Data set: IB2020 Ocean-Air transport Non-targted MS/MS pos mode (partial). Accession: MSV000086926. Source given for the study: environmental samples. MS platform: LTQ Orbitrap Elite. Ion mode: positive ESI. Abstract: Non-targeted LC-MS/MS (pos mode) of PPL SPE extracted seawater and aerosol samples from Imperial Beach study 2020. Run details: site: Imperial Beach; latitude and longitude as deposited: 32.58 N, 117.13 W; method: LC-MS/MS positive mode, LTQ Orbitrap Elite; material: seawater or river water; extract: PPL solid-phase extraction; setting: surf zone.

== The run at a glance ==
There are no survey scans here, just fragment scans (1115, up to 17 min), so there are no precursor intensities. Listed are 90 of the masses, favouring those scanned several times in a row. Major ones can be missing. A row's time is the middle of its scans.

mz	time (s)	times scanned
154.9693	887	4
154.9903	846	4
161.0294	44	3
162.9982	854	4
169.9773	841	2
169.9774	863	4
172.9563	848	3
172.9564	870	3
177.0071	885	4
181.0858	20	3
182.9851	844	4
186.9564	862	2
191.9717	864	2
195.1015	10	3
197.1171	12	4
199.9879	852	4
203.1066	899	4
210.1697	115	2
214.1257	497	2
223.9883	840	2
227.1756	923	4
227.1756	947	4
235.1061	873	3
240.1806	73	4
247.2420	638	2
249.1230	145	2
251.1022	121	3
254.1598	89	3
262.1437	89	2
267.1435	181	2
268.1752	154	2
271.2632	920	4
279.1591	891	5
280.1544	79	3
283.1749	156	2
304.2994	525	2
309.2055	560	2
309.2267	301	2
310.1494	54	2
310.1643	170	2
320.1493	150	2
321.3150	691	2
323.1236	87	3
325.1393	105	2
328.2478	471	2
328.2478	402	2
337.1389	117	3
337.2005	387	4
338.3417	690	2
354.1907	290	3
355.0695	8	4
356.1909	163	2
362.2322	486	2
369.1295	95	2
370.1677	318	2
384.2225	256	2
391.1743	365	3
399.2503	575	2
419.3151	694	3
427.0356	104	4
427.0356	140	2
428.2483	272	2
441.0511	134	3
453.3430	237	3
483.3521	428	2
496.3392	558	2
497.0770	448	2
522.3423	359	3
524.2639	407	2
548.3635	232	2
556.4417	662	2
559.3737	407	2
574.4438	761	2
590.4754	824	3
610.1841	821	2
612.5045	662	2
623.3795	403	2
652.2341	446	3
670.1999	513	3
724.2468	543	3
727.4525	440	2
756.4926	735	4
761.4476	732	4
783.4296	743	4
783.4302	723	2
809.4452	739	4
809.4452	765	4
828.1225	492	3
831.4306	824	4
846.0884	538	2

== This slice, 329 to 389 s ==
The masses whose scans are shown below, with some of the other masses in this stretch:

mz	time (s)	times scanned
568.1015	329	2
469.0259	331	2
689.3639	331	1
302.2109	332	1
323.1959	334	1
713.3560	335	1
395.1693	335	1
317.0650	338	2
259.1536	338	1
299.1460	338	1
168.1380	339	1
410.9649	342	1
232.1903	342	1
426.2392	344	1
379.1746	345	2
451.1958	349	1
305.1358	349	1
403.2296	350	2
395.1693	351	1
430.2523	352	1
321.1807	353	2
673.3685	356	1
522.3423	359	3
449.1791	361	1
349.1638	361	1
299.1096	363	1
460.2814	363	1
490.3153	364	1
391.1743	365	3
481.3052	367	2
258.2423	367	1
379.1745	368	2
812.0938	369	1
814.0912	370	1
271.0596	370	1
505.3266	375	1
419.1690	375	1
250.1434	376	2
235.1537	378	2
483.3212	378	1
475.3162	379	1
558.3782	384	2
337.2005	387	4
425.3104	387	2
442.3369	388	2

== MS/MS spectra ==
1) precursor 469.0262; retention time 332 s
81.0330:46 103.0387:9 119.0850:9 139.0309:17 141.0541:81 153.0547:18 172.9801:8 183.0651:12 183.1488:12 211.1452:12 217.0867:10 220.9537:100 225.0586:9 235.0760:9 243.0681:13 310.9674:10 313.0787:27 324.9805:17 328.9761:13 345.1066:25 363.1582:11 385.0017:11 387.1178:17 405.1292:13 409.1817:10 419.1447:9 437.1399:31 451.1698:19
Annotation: Small ions: 141.0541 C7H9O3+, 119.0850 C9H11+, 103.0387 C4H7O3+, 81.0330 C5H5O+.

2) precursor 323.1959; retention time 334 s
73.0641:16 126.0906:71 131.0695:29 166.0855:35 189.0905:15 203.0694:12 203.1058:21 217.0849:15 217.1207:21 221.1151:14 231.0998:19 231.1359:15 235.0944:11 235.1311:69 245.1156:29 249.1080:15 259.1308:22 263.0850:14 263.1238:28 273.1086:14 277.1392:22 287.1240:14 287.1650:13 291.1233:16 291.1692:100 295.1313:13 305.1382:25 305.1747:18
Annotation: Ion formula probably C17H27N2O4+. Confidence 0.59.

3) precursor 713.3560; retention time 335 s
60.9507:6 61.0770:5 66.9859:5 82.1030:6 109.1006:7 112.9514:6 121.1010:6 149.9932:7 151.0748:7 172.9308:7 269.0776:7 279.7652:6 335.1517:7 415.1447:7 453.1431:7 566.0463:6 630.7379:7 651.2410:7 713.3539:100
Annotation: Composition C30H58NaO17+; not identified further. This ion alone may not settle the call.

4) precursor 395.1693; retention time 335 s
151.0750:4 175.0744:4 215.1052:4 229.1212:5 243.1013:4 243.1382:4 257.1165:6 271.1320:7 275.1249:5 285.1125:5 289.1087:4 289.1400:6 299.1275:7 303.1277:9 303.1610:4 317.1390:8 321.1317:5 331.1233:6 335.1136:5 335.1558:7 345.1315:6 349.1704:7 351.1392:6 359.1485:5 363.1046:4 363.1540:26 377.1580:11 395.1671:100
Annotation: Assigned product ions: 377.1580 C20H25O7+, 345.1315 C19H21O6+, 321.1317 C17H21O6+, 271.1320 C17H19O3+, 257.1165 C16H17O3+, 229.1212 C15H17O2+. Ion C20H27O8+, likely [M+H]+ of C20H26O8; structure open.

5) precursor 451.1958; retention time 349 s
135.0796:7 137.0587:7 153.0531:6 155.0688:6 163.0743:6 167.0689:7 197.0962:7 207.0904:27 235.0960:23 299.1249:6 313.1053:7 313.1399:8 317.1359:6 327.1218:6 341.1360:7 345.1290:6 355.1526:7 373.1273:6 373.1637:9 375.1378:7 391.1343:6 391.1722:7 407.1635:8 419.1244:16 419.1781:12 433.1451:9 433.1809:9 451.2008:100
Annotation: Fragment formulas: 373.1637 C21H25O6+, 235.0960 C13H15O4+. Ion formula probably C23H31O9+. Confidence 0.82.

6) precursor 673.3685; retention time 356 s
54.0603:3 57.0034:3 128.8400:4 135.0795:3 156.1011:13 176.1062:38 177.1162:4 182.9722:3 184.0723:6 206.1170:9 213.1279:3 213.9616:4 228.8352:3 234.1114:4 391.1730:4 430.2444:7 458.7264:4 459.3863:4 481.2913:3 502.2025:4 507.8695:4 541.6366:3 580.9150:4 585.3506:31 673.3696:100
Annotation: Small ions: 156.1011 C8H14NO2+, 135.0795 C9H11O+.

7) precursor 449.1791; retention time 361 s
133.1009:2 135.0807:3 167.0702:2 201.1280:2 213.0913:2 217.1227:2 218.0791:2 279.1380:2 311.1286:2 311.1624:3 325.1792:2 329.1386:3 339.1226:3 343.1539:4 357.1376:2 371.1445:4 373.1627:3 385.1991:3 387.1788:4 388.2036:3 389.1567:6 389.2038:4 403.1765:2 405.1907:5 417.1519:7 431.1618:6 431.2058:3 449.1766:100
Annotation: Ion formula probably C23H29O9+. This scan alone may not settle the call.

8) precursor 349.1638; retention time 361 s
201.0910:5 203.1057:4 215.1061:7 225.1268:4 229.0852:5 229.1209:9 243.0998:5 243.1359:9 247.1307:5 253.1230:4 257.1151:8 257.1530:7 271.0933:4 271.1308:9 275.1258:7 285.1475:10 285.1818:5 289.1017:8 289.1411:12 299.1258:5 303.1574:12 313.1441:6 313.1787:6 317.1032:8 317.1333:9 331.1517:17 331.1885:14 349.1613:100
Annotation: Ion C19H25O6+, likely [M+H]+ of C19H24O6; structure open. Confidence 0.84.

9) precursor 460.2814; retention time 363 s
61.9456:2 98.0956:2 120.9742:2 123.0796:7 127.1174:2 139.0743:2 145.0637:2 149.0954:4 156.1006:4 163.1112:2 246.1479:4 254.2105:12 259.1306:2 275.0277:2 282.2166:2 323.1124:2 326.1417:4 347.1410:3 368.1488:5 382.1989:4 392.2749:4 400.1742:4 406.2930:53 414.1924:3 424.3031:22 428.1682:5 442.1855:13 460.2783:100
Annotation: Neutral losses: HCl to 424.3031. Small ions: 149.0954 C10H13O+, 123.0796 C8H11O+.

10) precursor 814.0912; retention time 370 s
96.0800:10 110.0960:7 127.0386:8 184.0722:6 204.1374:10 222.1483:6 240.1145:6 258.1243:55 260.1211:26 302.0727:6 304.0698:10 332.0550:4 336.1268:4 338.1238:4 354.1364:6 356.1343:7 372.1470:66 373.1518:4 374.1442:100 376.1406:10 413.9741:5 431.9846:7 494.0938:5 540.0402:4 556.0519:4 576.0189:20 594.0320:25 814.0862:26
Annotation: Small ions: 127.0386 C6H7O3+, 110.0960 C7H12N+, 96.0800 C6H10N+.

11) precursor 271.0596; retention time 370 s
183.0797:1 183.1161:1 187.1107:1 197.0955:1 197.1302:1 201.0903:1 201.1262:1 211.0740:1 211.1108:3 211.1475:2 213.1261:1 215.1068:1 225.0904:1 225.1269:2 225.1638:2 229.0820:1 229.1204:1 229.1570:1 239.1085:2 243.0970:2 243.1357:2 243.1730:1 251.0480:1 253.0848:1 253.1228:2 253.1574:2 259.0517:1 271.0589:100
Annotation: Ion formula probably C15H11O5+. This spectrum alone may not be enough to confirm it.

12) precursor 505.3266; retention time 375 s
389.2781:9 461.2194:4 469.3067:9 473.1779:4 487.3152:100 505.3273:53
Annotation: Ion C28H45N2O6+, likely [M+H]+ of C28H44N2O6; structure open. This scan alone may not settle the call. Confidence 0.85.

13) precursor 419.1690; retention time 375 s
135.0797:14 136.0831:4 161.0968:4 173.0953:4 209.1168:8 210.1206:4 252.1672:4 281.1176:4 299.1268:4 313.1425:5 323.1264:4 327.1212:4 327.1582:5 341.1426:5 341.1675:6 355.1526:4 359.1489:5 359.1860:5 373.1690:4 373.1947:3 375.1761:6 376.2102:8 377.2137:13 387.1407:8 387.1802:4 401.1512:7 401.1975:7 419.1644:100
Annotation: Neutral losses: CH4O to 387.1407, CH2O2 + H2O to 355.1526. Small ions: 135.0797 C9H11O+.

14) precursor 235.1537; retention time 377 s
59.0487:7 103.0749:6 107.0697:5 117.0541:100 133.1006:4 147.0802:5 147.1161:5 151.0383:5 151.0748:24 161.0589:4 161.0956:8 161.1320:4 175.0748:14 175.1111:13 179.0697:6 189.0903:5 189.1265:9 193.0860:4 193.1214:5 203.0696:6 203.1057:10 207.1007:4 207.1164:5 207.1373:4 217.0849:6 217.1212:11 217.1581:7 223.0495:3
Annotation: Ion C11H23O5+, likely [M+H]+ of C11H22O5; structure open. Confidence 0.78.

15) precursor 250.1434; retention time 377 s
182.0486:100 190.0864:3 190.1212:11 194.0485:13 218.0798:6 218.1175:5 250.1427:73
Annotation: Composition C14H20NO3+; not identified further. This scan alone may not settle the call.

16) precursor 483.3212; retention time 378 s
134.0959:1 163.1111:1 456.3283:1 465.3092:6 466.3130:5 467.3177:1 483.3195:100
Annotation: Ion formula probably C29H43N2O4+. Confidence 0.61.

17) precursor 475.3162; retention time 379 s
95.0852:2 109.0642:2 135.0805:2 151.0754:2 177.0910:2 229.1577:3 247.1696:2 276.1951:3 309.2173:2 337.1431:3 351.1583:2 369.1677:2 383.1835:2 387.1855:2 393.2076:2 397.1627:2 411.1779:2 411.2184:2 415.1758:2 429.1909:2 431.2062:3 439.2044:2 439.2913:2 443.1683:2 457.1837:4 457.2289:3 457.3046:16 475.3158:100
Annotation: Assigned ions: 457.3046 C27H41N2O4+, 276.1951 C17H26NO2+, 229.1577 C16H21O+, 95.0852 C7H11+. Composition C27H43N2O5+; not identified further.

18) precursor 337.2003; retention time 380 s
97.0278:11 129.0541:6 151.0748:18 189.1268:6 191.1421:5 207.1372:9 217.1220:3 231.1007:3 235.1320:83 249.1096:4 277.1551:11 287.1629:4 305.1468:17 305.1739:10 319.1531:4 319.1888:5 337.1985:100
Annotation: Fragments: 305.1739 C18H25O4+, 235.1320 C14H19O3+, 151.0748 C9H11O2+, 97.0278 C5H5O2+. Ion C19H29O5+, likely [M+H]+ of C19H28O5; structure open. Confidence 0.76.

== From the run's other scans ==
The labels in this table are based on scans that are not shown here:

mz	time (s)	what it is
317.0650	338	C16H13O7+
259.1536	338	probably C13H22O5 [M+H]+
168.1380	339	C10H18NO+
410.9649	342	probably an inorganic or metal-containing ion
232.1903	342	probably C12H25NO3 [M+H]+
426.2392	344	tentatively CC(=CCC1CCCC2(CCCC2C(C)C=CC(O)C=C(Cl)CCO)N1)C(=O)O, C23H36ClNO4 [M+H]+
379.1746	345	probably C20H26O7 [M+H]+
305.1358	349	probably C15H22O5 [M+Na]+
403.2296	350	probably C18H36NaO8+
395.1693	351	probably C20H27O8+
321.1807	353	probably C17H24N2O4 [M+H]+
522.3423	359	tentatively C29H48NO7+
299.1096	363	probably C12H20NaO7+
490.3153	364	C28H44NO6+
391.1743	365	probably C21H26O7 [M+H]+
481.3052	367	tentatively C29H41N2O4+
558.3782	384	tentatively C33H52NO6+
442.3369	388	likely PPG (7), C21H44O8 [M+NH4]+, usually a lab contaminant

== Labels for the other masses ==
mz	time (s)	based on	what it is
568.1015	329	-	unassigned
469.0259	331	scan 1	unassigned
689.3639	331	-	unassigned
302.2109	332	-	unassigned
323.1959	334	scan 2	tentatively C17H27N2O4+
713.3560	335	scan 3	probably C30H58NaO17+
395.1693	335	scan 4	probably C20H26O8 [M+H]+
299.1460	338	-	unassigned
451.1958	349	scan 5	tentatively C23H31O9+
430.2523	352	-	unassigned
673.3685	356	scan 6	unassigned
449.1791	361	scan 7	tentatively C23H29O9+
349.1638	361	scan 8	probably C19H24O6 [M+H]+
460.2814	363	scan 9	unassigned
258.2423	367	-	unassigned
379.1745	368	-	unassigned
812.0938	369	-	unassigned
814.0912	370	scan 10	unassigned
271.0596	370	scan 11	tentatively C15H11O5+
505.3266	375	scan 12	probably C28H44N2O6 [M+H]+
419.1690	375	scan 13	unassigned
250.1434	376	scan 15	probably C14H20NO3+
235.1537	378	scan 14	probably C11H22O5 [M+H]+
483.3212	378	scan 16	tentatively C29H43N2O4+
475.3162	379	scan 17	probably C27H43N2O5+
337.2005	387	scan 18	probably C19H28O5 [M+H]+
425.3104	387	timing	probably [M+H]+ of the molecule that gives 442.3369 (likely PPG (7)), usually a lab contaminant

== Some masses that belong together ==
- At 388 s, 2 masses probably come from one molecule, likely PPG (7) (C21H44O8), usually a lab contaminant: 442.3369 [M+NH4]+ and 425.3104 [M+H]+.